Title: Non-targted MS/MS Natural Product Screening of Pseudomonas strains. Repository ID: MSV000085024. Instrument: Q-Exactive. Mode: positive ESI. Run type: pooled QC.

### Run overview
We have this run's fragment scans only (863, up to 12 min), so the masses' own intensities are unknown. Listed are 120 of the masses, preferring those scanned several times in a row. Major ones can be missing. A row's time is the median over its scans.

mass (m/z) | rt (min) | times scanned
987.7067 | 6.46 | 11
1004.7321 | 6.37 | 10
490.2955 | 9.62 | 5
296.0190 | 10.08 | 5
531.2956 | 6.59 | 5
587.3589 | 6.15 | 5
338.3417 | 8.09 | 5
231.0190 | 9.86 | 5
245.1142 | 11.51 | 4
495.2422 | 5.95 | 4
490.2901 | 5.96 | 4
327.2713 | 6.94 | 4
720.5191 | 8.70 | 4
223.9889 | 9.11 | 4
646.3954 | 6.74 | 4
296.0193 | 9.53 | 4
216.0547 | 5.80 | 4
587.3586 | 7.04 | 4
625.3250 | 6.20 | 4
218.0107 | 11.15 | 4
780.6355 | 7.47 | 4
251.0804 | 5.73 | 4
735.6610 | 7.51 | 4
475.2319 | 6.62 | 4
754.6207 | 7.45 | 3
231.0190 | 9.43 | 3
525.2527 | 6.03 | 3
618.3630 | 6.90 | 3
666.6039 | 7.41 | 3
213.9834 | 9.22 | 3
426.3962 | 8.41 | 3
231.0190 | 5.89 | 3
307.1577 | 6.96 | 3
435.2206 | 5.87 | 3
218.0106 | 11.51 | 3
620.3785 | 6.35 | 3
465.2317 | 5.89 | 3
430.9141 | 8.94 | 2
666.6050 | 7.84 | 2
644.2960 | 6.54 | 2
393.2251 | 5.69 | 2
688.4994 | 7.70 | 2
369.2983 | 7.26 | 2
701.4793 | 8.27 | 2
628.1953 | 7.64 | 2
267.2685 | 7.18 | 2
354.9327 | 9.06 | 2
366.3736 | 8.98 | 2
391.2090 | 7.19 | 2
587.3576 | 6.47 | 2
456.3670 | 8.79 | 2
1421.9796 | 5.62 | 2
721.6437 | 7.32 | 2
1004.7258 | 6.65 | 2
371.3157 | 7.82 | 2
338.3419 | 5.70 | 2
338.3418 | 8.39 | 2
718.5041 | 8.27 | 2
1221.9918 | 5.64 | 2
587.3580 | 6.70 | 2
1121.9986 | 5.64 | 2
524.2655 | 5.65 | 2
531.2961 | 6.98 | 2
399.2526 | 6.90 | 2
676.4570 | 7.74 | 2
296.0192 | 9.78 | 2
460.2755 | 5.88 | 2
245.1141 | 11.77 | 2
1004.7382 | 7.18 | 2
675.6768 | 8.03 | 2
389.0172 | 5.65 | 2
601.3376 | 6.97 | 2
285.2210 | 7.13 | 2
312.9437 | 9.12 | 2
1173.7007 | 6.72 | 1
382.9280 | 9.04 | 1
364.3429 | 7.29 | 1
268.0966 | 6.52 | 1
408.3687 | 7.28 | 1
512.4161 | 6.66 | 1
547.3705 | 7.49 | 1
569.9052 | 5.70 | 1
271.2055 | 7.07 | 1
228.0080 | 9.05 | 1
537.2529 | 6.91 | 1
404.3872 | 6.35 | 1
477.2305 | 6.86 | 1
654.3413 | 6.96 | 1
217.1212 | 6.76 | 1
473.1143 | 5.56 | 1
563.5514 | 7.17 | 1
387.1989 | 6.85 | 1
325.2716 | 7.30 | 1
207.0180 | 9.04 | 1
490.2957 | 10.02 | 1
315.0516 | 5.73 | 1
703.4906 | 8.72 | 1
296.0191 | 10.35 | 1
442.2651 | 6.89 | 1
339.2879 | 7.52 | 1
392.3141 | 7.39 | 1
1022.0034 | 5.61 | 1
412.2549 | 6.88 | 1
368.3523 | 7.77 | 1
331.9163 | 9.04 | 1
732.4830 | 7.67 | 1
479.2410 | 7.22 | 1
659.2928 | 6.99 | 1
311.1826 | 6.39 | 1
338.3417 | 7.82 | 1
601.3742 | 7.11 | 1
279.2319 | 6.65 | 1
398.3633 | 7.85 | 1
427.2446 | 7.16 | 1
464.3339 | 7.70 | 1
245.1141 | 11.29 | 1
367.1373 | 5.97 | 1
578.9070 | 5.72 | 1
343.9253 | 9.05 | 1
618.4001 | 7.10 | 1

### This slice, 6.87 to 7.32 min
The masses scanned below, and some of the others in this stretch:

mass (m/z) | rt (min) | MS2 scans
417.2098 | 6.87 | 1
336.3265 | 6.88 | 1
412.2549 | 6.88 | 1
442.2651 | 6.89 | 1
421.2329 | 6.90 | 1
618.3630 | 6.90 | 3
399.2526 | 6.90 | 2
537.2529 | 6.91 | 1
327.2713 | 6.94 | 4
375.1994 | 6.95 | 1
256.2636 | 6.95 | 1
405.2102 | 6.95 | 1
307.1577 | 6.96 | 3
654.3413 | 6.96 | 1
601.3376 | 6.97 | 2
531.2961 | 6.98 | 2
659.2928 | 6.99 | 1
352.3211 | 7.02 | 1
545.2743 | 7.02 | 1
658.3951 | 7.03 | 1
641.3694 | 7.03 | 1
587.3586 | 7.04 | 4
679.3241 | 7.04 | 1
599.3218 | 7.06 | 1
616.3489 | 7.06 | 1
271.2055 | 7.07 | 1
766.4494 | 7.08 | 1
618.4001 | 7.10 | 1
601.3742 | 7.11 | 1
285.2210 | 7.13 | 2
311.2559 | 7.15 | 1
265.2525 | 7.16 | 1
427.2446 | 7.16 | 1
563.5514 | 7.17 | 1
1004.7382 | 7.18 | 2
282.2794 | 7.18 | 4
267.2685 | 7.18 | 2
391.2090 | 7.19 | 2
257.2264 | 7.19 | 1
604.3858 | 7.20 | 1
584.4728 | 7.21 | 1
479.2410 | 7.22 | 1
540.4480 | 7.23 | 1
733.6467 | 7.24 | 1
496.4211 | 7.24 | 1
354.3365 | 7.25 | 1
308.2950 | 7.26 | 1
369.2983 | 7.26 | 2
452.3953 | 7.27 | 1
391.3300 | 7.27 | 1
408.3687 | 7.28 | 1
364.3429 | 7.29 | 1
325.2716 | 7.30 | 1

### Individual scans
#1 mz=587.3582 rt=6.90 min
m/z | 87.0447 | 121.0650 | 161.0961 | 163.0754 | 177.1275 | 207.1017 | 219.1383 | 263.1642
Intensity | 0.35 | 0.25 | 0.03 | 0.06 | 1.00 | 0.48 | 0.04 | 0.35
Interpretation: C34H50O8, [M+H]+, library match (level 2). SMILES Cc1cc(CCC(=O)OCCOCCOCCOC(=O)CCc2cc(C)c(O)c(C(C)(C)C)c2)cc(C(C)(C)C)c1O.
Fragment ions: m/z 87.0447 C4H7O2+; m/z 121.0650 C8H9O+; m/z 163.0754 C10H11O2+; m/z 177.1275 C12H17O+ from *Cc1cc(C)c(O)c(C(C)(C)C)c1; m/z 207.1017 C12H15O3+; m/z 219.1383 C14H19O2+ from *C(=O)CCc1cc(C)c(O)c(C(C)(C)C)c1; m/z 263.1642 C16H23O3+ from *CCOC(=O)CCc1cc(C)c(O)c(C(C)(C)C)c1

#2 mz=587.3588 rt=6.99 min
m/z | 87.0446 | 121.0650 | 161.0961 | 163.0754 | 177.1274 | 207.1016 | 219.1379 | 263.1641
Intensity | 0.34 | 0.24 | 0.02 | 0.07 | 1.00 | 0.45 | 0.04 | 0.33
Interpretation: Level 2: C34H50O8 | [M+H]+ | Cc1cc(CCC(=O)OCCOCCOCCOC(=O)CCc2cc(C)c(O)c(C(C)(C)C)c2)cc(C(C)(C)C)c1O Regioisomers cannot be ruled out by MS2.
Fragment ions: m/z 87.0446 C4H7O2+; m/z 121.0650 C8H9O+; m/z 163.0754 C10H11O2+; m/z 177.1274 C12H17O+ from *Cc1cc(C)c(O)c(C(C)(C)C)c1; m/z 207.1016 C12H15O3+; m/z 219.1379 C14H19O2+ from *C(=O)CCc1cc(C)c(O)c(C(C)(C)C)c1; m/z 263.1641 C16H23O3+ from *CCOC(=O)CCc1cc(C)c(O)c(C(C)(C)C)c1

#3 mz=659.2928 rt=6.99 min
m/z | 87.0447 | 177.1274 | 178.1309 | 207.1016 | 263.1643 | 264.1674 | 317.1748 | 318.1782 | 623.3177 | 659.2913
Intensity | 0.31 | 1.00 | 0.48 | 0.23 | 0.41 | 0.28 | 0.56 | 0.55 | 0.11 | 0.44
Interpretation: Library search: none. No formula scored well. Precursor loses HCl to 623.3177. By mass alone: 87.0447 C4H7O2+.

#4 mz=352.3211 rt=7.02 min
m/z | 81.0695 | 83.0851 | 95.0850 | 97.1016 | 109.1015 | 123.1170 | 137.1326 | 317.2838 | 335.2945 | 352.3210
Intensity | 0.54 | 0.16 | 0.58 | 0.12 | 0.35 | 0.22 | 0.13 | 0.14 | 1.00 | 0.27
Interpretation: Tentatively the lipid FA 22:3 (C22H38O2, [M+NH4]+). Estimated probability 0.55.
Fragment ions: m/z 81.0695 C6H9+; m/z 83.0851 C6H11+; m/z 95.0850 C7H11+; m/z 97.1016 C7H13+; m/z 109.1015 C8H13+; m/z 123.1170 C9H15+; m/z 137.1326 C10H17+; m/z 317.2838 C22H37O+; m/z 335.2945 C22H39O2+; m/z 352.3210 precursor

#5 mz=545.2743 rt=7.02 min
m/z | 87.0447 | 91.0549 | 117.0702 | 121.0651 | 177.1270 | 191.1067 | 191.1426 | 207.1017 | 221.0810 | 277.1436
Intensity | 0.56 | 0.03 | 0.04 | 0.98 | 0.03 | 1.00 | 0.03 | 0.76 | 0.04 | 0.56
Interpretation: Best ion formula, uncertain: C30H41O9+. Estimated probability 0.56.
Fragment ions: m/z 87.0447 C4H7O2+; m/z 117.0702 C9H9+; m/z 121.0651 C8H9O+; m/z 191.1067 C12H15O2+; m/z 207.1017 C12H15O3+; m/z 277.1436 C16H21O4+

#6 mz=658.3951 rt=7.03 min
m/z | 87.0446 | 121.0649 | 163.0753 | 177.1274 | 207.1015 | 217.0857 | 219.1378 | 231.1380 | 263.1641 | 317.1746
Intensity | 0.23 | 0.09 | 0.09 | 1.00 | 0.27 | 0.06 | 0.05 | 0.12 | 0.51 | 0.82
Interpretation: Best ion formula, uncertain: C37H56NO9+. Estimated probability 0.66.
Fragment ions: m/z 87.0446 C4H7O2+; m/z 121.0649 C8H9O+; m/z 163.0753 C10H11O2+; m/z 177.1274 C12H17O+; m/z 207.1015 C12H15O3+; m/z 217.0857 C13H13O3+; m/z 219.1378 C14H19O2+; m/z 231.1380 C15H19O2+; m/z 263.1641 C16H23O3+; m/z 317.1746 C19H25O4+

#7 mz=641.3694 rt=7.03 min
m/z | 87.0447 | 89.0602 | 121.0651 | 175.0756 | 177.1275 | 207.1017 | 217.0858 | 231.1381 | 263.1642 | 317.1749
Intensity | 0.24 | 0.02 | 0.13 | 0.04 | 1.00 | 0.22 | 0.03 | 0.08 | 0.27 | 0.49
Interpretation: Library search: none. Tentative formulas, best first: C37H53O9+, score 0.80. If right, neutral C37H52O9, [M+H]+. Under C37H53O9+: assigned ions: 317.1749 C19H25O4+, 263.1642 C16H23O3+, 231.1381 C15H19O2+, 207.1017 C12H15O3+, 177.1275 C12H17O+, 175.0756 C11H11O2+, 121.0651 C8H9O+, 87.0447 C4H7O2+.

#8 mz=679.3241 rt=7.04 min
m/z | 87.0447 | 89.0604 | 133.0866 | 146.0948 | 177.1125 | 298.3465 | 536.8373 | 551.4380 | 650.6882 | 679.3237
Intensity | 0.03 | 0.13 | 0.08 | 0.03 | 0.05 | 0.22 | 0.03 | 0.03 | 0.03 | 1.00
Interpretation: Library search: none. No formula scored well. By mass alone: 133.0866 C6H13O3+, 89.0604 C4H9O2+, 87.0447 C4H7O2+. Often a marker: 133.0866 (polyethylene glycol unit), 89.0604 (polyethylene glycol unit); isomers are possible.

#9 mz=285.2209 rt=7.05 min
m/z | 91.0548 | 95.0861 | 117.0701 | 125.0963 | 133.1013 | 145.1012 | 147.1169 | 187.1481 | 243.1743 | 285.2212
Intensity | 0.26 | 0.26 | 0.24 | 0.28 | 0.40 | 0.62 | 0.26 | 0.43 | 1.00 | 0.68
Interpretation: Composition C20H29O+; not identified further. Estimated probability 0.99. Class: Prenol lipids.
Fragment ions: m/z 91.0548 C7H7+; m/z 95.0861 C7H11+; m/z 117.0701 C9H9+; m/z 125.0963 C8H13O+; m/z 133.1013 C10H13+; m/z 145.1012 C11H13+; m/z 147.1169 C11H15+; m/z 187.1481 C14H19+; m/z 243.1743 C17H23O+; m/z 285.2212 precursor

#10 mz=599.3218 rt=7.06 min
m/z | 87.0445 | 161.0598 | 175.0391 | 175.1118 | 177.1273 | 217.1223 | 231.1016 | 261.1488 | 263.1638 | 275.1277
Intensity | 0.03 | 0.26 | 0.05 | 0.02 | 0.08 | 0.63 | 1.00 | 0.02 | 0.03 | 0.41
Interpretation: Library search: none. Tentative formulas, best first: C34H47O9+, score 0.85. If right, neutral C34H46O9, [M+H]+. Under C34H47O9+: fragments: 275.1277 C16H19O4+, 231.1016 C14H15O3+, 217.1223 C14H17O2+, 177.1273 C12H17O+, 175.0391 C10H7O3+, 161.0598 C10H9O2+.

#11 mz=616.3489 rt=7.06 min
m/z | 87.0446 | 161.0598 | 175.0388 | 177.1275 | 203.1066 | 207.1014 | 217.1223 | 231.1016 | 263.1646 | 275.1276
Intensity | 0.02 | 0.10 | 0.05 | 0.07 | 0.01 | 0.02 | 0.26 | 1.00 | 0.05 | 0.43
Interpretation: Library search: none. Tentative formulas, best first: C34H50NO9+, score 0.75. Under C34H50NO9+: fragments: 275.1276 C16H19O4+, 263.1646 C16H23O3+, 231.1016 C14H15O3+, 217.1223 C14H17O2+, 177.1275 C12H17O+, 175.0388 C10H7O3+, 161.0598 C10H9O2+.

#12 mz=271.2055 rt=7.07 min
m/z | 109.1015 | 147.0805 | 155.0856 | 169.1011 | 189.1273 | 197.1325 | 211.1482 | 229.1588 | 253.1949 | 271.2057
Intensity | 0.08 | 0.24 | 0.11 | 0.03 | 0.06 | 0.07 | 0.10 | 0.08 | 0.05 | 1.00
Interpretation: Composition C19H27O+; not identified further. Estimated probability 1.00. Class: Prenol lipids.
Fragment ions: m/z 109.1015 C8H13+; m/z 147.0805 C10H11O+; m/z 155.0856 C12H11+; m/z 169.1011 C13H13+; m/z 189.1273 C13H17O+; m/z 197.1325 C15H17+; m/z 211.1482 C16H19+; m/z 229.1588 C16H21O+; m/z 253.1949 C19H25+; m/z 271.2057 precursor
Chance of each structure for C19H26O [M+H]+: 0.07 CC(C)c1ccc2c(c1)C(=O)CC1C(C)CCCC21C (in silico); 0.05 1,1,4a-trimethyl-7-propan-2-yl-3,4-dihydro-2H-fluoren-9-ol, CC(C)c1ccc2c(c1)C(O)=C1C(C)(C)CCCC12C; 0.88 not listed

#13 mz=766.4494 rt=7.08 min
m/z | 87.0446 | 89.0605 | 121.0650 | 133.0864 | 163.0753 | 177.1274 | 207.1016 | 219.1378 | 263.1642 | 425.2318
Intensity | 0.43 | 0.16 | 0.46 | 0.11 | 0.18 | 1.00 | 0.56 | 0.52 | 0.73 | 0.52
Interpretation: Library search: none. No formula scored well. By mass alone: 133.0864 C6H13O3+, 121.0650 C8H9O+, 89.0605 C4H9O2+, 87.0446 C4H7O2+. Often a marker: 89.0605 (polyethylene glycol unit); isomers are possible.

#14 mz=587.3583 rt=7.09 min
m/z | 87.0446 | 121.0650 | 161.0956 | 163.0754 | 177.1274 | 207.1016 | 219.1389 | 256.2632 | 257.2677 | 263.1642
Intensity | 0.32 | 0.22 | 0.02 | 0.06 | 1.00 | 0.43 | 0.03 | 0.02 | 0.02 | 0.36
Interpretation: [M+H]+ of C34H50O8; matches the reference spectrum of Cc1cc(CCC(=O)OCCOCCOCCOC(=O)CCc2cc(C)c(O)c(C(C)(C)C)c2)cc(C(C)(C)C)c1O.
Fragment ions: m/z 87.0446 C4H7O2+; m/z 121.0650 C8H9O+; m/z 163.0754 C10H11O2+; m/z 177.1274 C12H17O+ from *Cc1cc(C)c(O)c(C(C)(C)C)c1; m/z 207.1016 C12H15O3+; m/z 219.1389 C14H19O2+ from *C(=O)CCc1cc(C)c(O)c(C(C)(C)C)c1; m/z 263.1642 C16H23O3+ from *CCOC(=O)CCc1cc(C)c(O)c(C(C)(C)C)c1

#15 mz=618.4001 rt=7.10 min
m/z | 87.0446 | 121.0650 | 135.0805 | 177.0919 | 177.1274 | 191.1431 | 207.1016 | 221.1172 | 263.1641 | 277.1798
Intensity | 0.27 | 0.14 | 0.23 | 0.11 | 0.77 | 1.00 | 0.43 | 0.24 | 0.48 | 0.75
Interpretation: Ion C35H56NO8+, likely [M+NH4]+ of C35H52O8; structure open. Estimated probability 0.94. Class: Benzene and substituted derivatives.
Fragment ions: m/z 87.0446 C4H7O2+; m/z 121.0650 C8H9O+; m/z 135.0805 C9H11O+; m/z 177.0919 C11H13O2+; m/z 177.1274 C12H17O+; m/z 191.1431 C13H19O+; m/z 207.1016 C12H15O3+; m/z 221.1172 C13H17O3+; m/z 263.1641 C16H23O3+; m/z 277.1798 C17H25O3+
Chance of each structure for C35H52O8 [M+NH4]+: 0.06 COc1c(C)cc(CCC(=O)OCCOCCOCCOC(=O)CCc2cc(C)c(O)c(C(C)(C)C)c2)cc1C(C)(C)C; 0.05 CCC(C)(C)c1cc(CCC(=O)OCCOCCOCCOC(=O)CCc2cc(C)c(O)c(C(C)(C)C)c2)cc(C)c1O (in silico); 0.03 Cc1cc(CCC(=O)OCCOCCOCCOC(=O)CCc2cc(C(C)(C)C)c(O)c(C)c2C)cc(C(C)(C)C)c1O (in silico); 0.86 not listed

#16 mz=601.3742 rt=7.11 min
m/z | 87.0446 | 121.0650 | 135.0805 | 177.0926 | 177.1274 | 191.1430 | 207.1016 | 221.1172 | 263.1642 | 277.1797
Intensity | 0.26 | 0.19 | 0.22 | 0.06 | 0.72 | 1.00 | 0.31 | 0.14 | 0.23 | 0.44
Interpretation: Comes out with scan 15, and together they fit one molecule, C35H52O8, as [M+NH4]+ there and [M+H]+ here. [M+H]+ of C35H52O8; a weak lead is COc1c(C)cc(CCC(=O)OCCOCCOCCOC(=O)CCc2cc(C)c(O)c(C(C)(C)C)c2)cc1C(C)(C)C or something close to it. Estimated probability 0.50. Class: Benzene and substituted derivatives.
Fragment ions: m/z 87.0446 C4H7O2+; m/z 121.0650 C8H9O+; m/z 135.0805 C9H11O+; m/z 177.1274 C12H17O+; m/z 191.1430 C13H19O+; m/z 207.1016 C12H15O3+; m/z 221.1172 C13H17O3+; m/z 263.1642 C16H23O3+; m/z 277.1797 C17H25O3+

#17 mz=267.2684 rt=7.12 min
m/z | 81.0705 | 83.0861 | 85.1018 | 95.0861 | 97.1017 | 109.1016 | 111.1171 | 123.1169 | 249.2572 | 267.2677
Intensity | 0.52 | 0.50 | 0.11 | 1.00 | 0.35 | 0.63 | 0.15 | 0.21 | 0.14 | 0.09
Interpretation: Composition C18H35O+; not identified further. Estimated probability 1.00.
Fragment ions: m/z 81.0705 C6H9+; m/z 83.0861 C6H11+; m/z 85.1018 C6H13+; m/z 95.0861 C7H11+; m/z 97.1017 C7H13+; m/z 109.1016 C8H13+; m/z 111.1171 C8H15+; m/z 123.1169 C9H15+; m/z 267.2677 precursor

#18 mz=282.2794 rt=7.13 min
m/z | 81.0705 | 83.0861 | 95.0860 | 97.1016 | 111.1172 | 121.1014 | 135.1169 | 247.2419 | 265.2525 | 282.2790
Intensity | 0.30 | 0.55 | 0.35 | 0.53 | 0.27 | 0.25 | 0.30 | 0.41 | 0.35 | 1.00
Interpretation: Composition C18H36NO+; not identified further. Estimated probability 1.00. Class: Fatty Acyls.
Fragment ions: m/z 81.0705 C6H9+; m/z 83.0861 C6H11+; m/z 95.0860 C7H11+; m/z 97.1016 C7H13+; m/z 111.1172 C8H15+; m/z 121.1014 C9H13+; m/z 135.1169 C10H15+; m/z 247.2419 C18H31+; m/z 265.2525 C18H33O+; m/z 282.2790 precursor

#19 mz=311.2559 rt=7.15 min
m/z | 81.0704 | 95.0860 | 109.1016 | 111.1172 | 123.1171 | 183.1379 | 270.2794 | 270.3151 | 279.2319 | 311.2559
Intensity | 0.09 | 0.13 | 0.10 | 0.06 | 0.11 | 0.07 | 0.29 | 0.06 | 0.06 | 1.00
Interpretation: Ion C17H36NaO3+, likely [M+Na]+ of C17H36O3; structure open. This ion alone may not settle the call. Estimated probability 0.92.
Fragment ions: m/z 81.0704 C6H9+; m/z 95.0860 C7H11+; m/z 109.1016 C8H13+; m/z 111.1172 C8H15+; m/z 123.1171 C9H15+; m/z 311.2559 precursor

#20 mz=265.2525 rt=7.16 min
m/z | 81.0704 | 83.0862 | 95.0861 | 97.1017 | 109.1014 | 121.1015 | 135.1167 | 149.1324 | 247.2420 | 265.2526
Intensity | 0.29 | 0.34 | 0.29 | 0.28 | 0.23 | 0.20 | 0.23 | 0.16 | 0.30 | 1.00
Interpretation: Composition C18H33O+; not identified further. Estimated probability 1.00.
Fragment ions: m/z 81.0704 C6H9+; m/z 83.0862 C6H11+; m/z 95.0861 C7H11+; m/z 97.1017 C7H13+; m/z 109.1014 C8H13+; m/z 121.1015 C9H13+; m/z 135.1167 C10H15+; m/z 149.1324 C11H17+; m/z 247.2420 C18H31+; m/z 265.2526 precursor

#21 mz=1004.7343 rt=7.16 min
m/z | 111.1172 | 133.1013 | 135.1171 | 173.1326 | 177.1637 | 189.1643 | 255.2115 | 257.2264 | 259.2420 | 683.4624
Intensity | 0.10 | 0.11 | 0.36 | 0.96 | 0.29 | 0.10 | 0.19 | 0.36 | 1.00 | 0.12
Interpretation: Best ion formula, uncertain: C65H98NO7+. Estimated probability 0.54.
Fragment ions: m/z 111.1172 C8H15+; m/z 133.1013 C10H13+; m/z 135.1171 C10H15+; m/z 173.1326 C13H17+; m/z 177.1637 C13H21+; m/z 189.1643 C14H21+; m/z 255.2115 C19H27+; m/z 257.2264 C19H29+; m/z 259.2420 C19H31+

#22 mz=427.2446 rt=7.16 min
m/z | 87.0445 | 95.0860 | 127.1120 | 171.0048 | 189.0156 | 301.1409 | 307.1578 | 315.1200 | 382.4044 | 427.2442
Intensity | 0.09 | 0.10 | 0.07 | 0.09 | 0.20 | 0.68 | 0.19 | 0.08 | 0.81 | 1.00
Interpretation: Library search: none. No formula scored well. By mass alone: 127.1120 C8H15O+, 95.0860 C7H11+, 87.0445 C4H7O2+.

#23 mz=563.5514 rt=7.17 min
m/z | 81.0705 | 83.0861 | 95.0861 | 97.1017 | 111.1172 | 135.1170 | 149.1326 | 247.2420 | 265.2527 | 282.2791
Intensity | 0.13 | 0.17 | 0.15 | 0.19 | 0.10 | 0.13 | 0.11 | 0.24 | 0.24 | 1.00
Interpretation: Composition C36H71N2O2+; not identified further. Estimated probability 1.00. Class: Fatty Acyls.
Fragment ions: m/z 81.0705 C6H9+; m/z 83.0861 C6H11+; m/z 95.0861 C7H11+; m/z 97.1017 C7H13+; m/z 111.1172 C8H15+; m/z 135.1170 C10H15+; m/z 149.1326 C11H17+; m/z 247.2420 C18H31+; m/z 265.2527 C18H33O+; m/z 282.2791 C18H36NO+

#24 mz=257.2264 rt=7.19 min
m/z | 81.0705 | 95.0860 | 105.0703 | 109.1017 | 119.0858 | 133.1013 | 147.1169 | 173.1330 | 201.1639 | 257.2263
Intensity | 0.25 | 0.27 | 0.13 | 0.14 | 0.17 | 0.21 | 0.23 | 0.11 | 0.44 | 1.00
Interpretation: Composition C19H29+; not identified further. Estimated probability 1.00.
Fragment ions: m/z 81.0705 C6H9+; m/z 95.0860 C7H11+; m/z 105.0703 C8H9+; m/z 109.1017 C8H13+; m/z 119.0858 C9H11+; m/z 133.1013 C10H13+; m/z 147.1169 C11H15+; m/z 173.1330 C13H17+; m/z 201.1639 C15H21+; m/z 257.2263 precursor
Chance of each structure: 0.16 Androstane-3,17-diol, CC12CCC3C(CCC4CC(O)CCC43C)C1CCC2O as [M+H-2H2O]+; 0.09 CC12CCCC1C1CC=C3CC(O)CCC3(C)C1CC2 as [M+H-H2O]+; 0.09 CC12CCCC=C1CCC1C2CCC2(C)C(O)CCC12 as [M+H-H2O]+; 0.66 not listed

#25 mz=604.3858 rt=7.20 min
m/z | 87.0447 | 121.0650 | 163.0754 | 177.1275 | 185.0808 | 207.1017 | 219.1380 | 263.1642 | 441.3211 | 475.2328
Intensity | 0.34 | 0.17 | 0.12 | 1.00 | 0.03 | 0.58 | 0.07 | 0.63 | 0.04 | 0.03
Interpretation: Tentatively Cc1cc(CCC(=O)OCCOCCOCCOC(=O)CCc2cc(C)c(O)c(C(C)(C)C)c2)cc(C(C)(C)C)c1O (C34H50O8, [M+NH4]+). Estimated probability 0.66. Class: Benzene and substituted derivatives.
Fragment ions: m/z 87.0447 C4H7O2+; m/z 121.0650 C8H9O+; m/z 163.0754 C10H11O2+; m/z 177.1275 C12H17O+; m/z 207.1017 C12H15O3+; m/z 219.1380 C14H19O2+; m/z 263.1642 C16H23O3+
Chance of each structure for C34H50O8 [M+NH4]+: 0.66 Cc1cc(CCC(=O)OCCOCCOCCOC(=O)CCc2cc(C)c(O)c(C(C)(C)C)c2)cc(C(C)(C)C)c1O; 0.34 not listed

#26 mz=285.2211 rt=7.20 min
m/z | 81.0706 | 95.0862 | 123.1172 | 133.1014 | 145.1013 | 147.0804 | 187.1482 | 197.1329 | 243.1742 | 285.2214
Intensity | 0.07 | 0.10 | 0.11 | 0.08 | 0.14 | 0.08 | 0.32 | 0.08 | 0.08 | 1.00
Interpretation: Composition C20H29O+; not identified further. Estimated probability 1.00. Class: Prenol lipids.
Fragment ions: m/z 81.0706 C6H9+; m/z 95.0862 C7H11+; m/z 123.1172 C9H15+; m/z 133.1014 C10H13+; m/z 145.1013 C11H13+; m/z 147.0804 C10H11O+; m/z 187.1482 C14H19+; m/z 197.1329 C15H17+; m/z 243.1742 C17H23O+; m/z 285.2214 precursor

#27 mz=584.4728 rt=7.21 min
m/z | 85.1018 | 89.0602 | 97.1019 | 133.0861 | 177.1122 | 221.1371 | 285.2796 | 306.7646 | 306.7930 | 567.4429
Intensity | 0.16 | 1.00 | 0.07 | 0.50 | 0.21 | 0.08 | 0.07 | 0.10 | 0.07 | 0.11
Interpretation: [M+NH4]+ of C30H62O9; a weak lead is CCCCCCCCCCCCCCOCCOCCOCCOCCOCCOCCOCCOCCO or something close to it. Estimated probability 0.64. Class: Organooxygen compounds.
Fragment ions: m/z 85.1018 C6H13+; m/z 89.0602 C4H9O2+; m/z 97.1019 C7H13+; m/z 133.0861 C6H13O3+; m/z 177.1122 C8H17O4+; m/z 285.2796 C18H37O2+

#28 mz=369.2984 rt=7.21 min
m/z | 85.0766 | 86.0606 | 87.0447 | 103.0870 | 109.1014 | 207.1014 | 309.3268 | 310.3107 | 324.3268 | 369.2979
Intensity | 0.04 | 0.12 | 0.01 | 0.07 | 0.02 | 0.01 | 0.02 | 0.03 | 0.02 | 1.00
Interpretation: Composition C20H42NaO4+; not identified further. This ion alone may not settle the call.

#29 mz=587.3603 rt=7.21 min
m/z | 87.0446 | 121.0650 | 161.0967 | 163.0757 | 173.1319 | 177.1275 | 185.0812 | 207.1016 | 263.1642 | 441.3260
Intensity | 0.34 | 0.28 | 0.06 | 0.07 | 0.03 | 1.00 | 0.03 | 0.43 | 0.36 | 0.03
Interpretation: C34H50O8, [M+H]+, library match (level 2). SMILES Cc1cc(CCC(=O)OCCOCCOCCOC(=O)CCc2cc(C)c(O)c(C(C)(C)C)c2)cc(C(C)(C)C)c1O Stereochemistry is not determined.
Fragment ions: m/z 87.0446 C4H7O2+; m/z 121.0650 C8H9O+; m/z 163.0757 C10H11O2+; m/z 177.1275 C12H17O+ from *Cc1cc(C)c(O)c(C(C)(C)C)c1; m/z 207.1016 C12H15O3+; m/z 263.1642 C16H23O3+ from *CCOC(=O)CCc1cc(C)c(O)c(C(C)(C)C)c1

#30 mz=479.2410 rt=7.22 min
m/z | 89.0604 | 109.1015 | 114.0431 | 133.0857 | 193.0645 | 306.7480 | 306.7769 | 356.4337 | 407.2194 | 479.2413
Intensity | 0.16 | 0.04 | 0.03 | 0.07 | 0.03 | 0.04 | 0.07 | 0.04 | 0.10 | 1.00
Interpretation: Best ion formula, uncertain: C27H36NaO6+. Estimated probability 0.50.
Fragment ions: m/z 109.1015 C8H13+; m/z 193.0645 C14H9O+; m/z 407.2194 C24H32NaO4+; m/z 479.2413 precursor

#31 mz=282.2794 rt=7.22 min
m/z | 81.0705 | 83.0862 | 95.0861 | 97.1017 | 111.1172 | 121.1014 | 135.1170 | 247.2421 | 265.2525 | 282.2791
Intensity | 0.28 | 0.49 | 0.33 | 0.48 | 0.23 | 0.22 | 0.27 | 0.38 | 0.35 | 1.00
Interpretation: Composition C18H36NO+; not identified further. Estimated probability 1.00. Class: Fatty Acyls.
Fragment ions: m/z 81.0705 C6H9+; m/z 83.0862 C6H11+; m/z 95.0861 C7H11+; m/z 97.1017 C7H13+; m/z 111.1172 C8H15+; m/z 121.1014 C9H13+; m/z 135.1170 C10H15+; m/z 247.2421 C18H31+; m/z 265.2525 C18H33O+; m/z 282.2791 precursor

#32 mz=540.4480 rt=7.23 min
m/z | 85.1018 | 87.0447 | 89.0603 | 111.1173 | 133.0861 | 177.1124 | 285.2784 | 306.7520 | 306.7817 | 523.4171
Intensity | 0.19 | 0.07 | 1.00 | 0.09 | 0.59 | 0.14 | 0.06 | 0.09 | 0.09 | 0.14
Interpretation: [M+NH4]+ of C28H58O8; a weak lead is CCCCCCCCCCCCCCOCCOCCOCCOCCOCCOCCOCCO or something close to it. Estimated probability 0.50. Class: Organooxygen compounds.
Fragment ions: m/z 85.1018 C6H13+; m/z 87.0447 C4H7O2+; m/z 111.1173 C8H15+

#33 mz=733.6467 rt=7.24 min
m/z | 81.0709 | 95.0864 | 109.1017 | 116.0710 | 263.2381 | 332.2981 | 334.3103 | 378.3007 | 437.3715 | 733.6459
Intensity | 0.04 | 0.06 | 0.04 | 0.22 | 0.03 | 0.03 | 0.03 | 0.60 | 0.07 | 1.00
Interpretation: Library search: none. No formula scored well. By mass alone: 116.0710 C5H10NO2+, 109.1017 C8H13+, 95.0864 C7H11+.

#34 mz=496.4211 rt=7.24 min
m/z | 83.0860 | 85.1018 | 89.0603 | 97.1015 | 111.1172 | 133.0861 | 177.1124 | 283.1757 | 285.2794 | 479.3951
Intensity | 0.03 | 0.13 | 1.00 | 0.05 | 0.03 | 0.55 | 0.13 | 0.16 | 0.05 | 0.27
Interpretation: [M+NH4]+ of C26H54O7; a weak lead is 3,6,9,12,15,18-Hexaoxadotriacontan-1-ol, CCCCCCCCCCCCCCOCCOCCOCCOCCOCCOCCO or something close to it. Estimated probability 0.59. Class: Organooxygen compounds.
Fragment ions: m/z 85.1018 C6H13+; m/z 97.1015 C7H13+; m/z 283.1757 C12H27O7+; m/z 479.3951 C26H55O7+

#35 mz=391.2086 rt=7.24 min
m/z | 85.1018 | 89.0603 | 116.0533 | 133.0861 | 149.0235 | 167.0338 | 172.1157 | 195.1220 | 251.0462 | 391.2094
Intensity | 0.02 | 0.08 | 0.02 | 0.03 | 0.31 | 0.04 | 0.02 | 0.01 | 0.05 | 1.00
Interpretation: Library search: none. No formula scored well. By mass alone: 133.0861 C6H13O3+, 89.0603 C4H9O2+, 85.1018 C6H13+. Often a marker: 89.0603 (polyethylene glycol unit); isomers are possible.

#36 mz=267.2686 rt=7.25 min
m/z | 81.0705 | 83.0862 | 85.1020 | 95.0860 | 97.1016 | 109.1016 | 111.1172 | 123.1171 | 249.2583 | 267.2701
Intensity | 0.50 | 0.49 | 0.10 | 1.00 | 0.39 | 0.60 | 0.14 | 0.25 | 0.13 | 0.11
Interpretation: Composition C18H35O+; not identified further. Estimated probability 1.00.
Fragment ions: m/z 81.0705 C6H9+; m/z 83.0862 C6H11+; m/z 85.1020 C6H13+; m/z 95.0860 C7H11+; m/z 97.1016 C7H13+; m/z 109.1016 C8H13+; m/z 111.1172 C8H15+; m/z 123.1171 C9H15+; m/z 249.2583 C18H33+; m/z 267.2701 precursor

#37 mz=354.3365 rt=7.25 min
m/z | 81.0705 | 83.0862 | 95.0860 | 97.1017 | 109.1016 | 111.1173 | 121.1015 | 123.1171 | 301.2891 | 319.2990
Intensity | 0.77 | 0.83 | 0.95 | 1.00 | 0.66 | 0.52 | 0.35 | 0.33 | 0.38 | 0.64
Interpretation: Composition C22H44NO2+; not identified further. Estimated probability 0.96.
Fragment ions: m/z 81.0705 C6H9+; m/z 83.0862 C6H11+; m/z 95.0860 C7H11+; m/z 97.1017 C7H13+; m/z 109.1016 C8H13+; m/z 111.1173 C8H15+; m/z 121.1015 C9H13+; m/z 123.1171 C9H15+; m/z 301.2891 C22H37+

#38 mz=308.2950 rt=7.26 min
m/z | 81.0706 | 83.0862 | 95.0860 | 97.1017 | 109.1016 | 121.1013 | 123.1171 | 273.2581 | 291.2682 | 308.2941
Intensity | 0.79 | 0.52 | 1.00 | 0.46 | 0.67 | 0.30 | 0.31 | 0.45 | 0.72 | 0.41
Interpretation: Tentatively the lipid FA 20:2 amide (C20H37NO, [M+H]+). Estimated probability 0.50.
Fragment ions: m/z 81.0706 C6H9+; m/z 83.0862 C6H11+; m/z 95.0860 C7H11+; m/z 97.1017 C7H13+; m/z 109.1016 C8H13+; m/z 121.1013 C9H13+; m/z 123.1171 C9H15+; m/z 273.2581 C20H33+; m/z 291.2682 C20H35O+; m/z 308.2941 precursor

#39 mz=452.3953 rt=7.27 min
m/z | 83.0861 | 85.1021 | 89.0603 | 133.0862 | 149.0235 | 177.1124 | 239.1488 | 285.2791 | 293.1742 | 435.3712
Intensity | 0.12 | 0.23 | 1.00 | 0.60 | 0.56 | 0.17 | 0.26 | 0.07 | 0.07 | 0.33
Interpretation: [M+NH4]+ of C24H50O6; a weak lead is CCCCCCCCCCCCCCOCCOCCOCCOCCOCCO or something close to it. Estimated probability 0.53. Class: Organooxygen compounds.
Fragment ions: m/z 83.0861 C6H11+; m/z 85.1021 C6H13+; m/z 239.1488 C10H23O6+

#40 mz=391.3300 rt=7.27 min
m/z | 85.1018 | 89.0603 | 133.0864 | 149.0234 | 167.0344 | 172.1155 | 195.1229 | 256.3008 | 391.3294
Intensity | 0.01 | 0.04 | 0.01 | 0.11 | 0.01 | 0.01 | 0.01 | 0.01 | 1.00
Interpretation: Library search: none. No formula scored well. By mass alone: 133.0864 C6H13O3+, 89.0603 C4H9O2+. Often a marker: 89.0603 (polyethylene glycol unit); isomers are possible.

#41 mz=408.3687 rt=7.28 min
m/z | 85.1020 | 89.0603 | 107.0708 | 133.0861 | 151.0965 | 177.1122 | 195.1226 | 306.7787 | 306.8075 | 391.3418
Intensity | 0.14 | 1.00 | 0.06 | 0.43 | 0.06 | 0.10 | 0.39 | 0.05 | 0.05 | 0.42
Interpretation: [M+NH4]+ of C22H46O5; a weak lead is 2-[2-[2-(2-tetradecoxyethoxy)ethoxy]ethoxy]ethanol, CCCCCCCCCCCCCCOCCOCCOCCOCCO or something close to it. Estimated probability 0.68. Class: Organooxygen compounds.
Fragment ions: m/z 85.1020 C6H13+; m/z 107.0708 C4H11O3+; m/z 151.0965 C6H15O4+; m/z 195.1226 C8H19O5+; m/z 391.3418 C22H47O5+

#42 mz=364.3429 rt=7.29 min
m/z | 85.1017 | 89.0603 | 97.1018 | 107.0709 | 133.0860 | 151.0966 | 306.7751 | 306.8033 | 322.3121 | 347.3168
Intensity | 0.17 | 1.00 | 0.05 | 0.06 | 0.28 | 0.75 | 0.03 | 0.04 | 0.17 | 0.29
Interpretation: [M+NH4]+ of C20H42O4; a weak lead is 2-[2-(2-tetradecoxyethoxy)ethoxy]ethanol, CCCCCCCCCCCCCCOCCOCCOCCO or something close to it. Estimated probability 0.61. Class: Organooxygen compounds.
Fragment ions: m/z 85.1017 C6H13+; m/z 97.1018 C7H13+; m/z 107.0709 C4H11O3+; m/z 151.0966 C6H15O4+; m/z 347.3168 C20H43O4+

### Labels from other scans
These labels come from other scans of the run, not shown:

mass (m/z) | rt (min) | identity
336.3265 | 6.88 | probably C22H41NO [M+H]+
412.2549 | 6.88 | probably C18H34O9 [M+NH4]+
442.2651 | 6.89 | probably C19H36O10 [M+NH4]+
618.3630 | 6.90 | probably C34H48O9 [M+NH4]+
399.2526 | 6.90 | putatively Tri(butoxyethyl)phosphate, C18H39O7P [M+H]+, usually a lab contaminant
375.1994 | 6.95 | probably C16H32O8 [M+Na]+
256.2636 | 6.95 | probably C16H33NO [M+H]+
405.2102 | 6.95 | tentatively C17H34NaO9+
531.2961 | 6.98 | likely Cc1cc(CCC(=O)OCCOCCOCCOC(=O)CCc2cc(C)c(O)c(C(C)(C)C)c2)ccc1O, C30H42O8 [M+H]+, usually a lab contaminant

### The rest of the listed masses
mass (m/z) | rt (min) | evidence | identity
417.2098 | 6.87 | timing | probably [M+Na]+ of the molecule that gives 412.2549 (C18H34O9)
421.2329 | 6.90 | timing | probably [M+Na]+ of the molecule that gives 399.2526 (putatively Tri(butoxyethyl)phosphate), usually a lab contaminant
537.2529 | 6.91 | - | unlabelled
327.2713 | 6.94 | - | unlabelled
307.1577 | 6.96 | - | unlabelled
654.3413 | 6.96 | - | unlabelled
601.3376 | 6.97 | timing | probably [M+H]+ of the molecule that gives 618.3630 (C34H48O9)
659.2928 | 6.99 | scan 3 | unlabelled
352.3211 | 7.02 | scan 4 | tentatively FA 22:3, C22H38O2 [M+NH4]+
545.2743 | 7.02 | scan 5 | tentatively C30H41O9+
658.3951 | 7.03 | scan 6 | tentatively C37H56NO9+
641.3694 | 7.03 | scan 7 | unlabelled
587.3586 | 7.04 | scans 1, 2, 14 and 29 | putatively Cc1cc(CCC(=O)OCCOCCOCCOC(=O)CCc2cc(C)c(O)c(C(C)(C)C)c2)cc(C(C)(C)C)c1O, C34H50O8 [M+H]+, usually a lab contaminant
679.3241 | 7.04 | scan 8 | unlabelled
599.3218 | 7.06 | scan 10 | unlabelled
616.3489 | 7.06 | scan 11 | unlabelled
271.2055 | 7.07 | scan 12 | C19H27O+
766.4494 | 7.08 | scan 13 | unlabelled
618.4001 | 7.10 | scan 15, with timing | probably [M+NH4]+ of the molecule that gives 601.3742 (C35H52O8), usually a lab contaminant
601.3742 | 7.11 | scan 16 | tentatively COc1c(C)cc(CCC(=O)OCCOCCOCCOC(=O)CCc2cc(C)c(O)c(C(C)(C)C)c2)cc1C(C)(C)C or an isomer, C35H52O8 [M+H]+, usually a lab contaminant
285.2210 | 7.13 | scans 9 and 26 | C20H29O+
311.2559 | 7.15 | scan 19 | probably C17H36O3 [M+Na]+
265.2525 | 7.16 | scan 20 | C18H33O+
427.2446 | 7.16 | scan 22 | unlabelled
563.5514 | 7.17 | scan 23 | C36H71N2O2+
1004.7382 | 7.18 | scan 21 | tentatively C65H98NO7+
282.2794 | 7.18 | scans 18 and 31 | C18H36NO+
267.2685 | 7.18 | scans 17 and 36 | C18H35O+
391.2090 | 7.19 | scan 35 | unlabelled
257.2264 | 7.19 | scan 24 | C19H29+
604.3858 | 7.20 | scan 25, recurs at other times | tentatively Cc1cc(CCC(=O)OCCOCCOCCOC(=O)CCc2cc(C)c(O)c(C(C)(C)C)c2)cc(C(C)(C)C)c1O, C34H50O8 [M+NH4]+, usually a lab contaminant (perhaps background, or a peak's tail)
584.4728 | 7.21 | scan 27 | tentatively CCCCCCCCCCCCCCOCCOCCOCCOCCOCCOCCOCCOCCO or an isomer, C30H62O9 [M+NH4]+, usually a lab contaminant
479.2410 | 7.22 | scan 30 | tentatively C27H36NaO6+
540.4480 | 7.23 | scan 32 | tentatively CCCCCCCCCCCCCCOCCOCCOCCOCCOCCOCCOCCO or an isomer, C28H58O8 [M+NH4]+, usually a lab contaminant
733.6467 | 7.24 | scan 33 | unlabelled
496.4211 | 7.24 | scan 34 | tentatively 3,6,9,12,15,18-Hexaoxadotriacontan-1-ol or an isomer, C26H54O7 [M+NH4]+, usually a lab contaminant
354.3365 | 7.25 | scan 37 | C22H44NO2+
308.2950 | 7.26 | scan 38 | tentatively FA 20:2 amide, C20H37NO [M+H]+
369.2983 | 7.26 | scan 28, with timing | probably [M+Na]+ of the molecule that gives 364.3429 (tentatively 2-[2-(2-tetradecoxyethoxy)ethoxy]ethanol or an isomer), usually a lab contaminant
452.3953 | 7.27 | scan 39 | tentatively CCCCCCCCCCCCCCOCCOCCOCCOCCOCCO or an isomer, C24H50O6 [M+NH4]+, usually a lab contaminant
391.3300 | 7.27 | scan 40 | unlabelled
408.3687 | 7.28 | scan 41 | tentatively 2-[2-[2-(2-tetradecoxyethoxy)ethoxy]ethoxy]ethanol or an isomer, C22H46O5 [M+NH4]+, usually a lab contaminant
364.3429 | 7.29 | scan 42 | tentatively 2-[2-(2-tetradecoxyethoxy)ethoxy]ethanol or an isomer, C20H42O4 [M+NH4]+, usually a lab contaminant
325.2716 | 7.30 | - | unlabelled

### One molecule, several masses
- At 6.88 min, 2 masses probably come from one molecule, C18H34O9: 412.2549 [M+NH4]+ and 417.2098 [M+Na]+.
- At 6.90 min, 2 masses probably come from one molecule, C34H48O9: 618.3630 [M+NH4]+ and 601.3376 [M+H]+.
- At 6.90 min, 2 masses probably come from one molecule, putatively Tri(butoxyethyl)phosphate (C18H39O7P), usually a lab contaminant: 399.2526 [M+H]+ and 421.2329 [M+Na]+.
- At 7.11 min, 2 masses probably come from one molecule, tentatively COc1c(C)cc(CCC(=O)OCCOCCOCCOC(=O)CCc2cc(C)c(O)c(C(C)(C)C)c2)cc1C(C)(C)C or an isomer (C35H52O8), usually a lab contaminant: 601.3742 [M+H]+ and 618.4001 [M+NH4]+.
- At 7.29 min, 2 masses probably come from one molecule, tentatively 2-[2-(2-tetradecoxyethoxy)ethoxy]ethanol or an isomer (C20H42O4), usually a lab contaminant: 364.3429 [M+NH4]+ and 369.2983 [M+Na]+.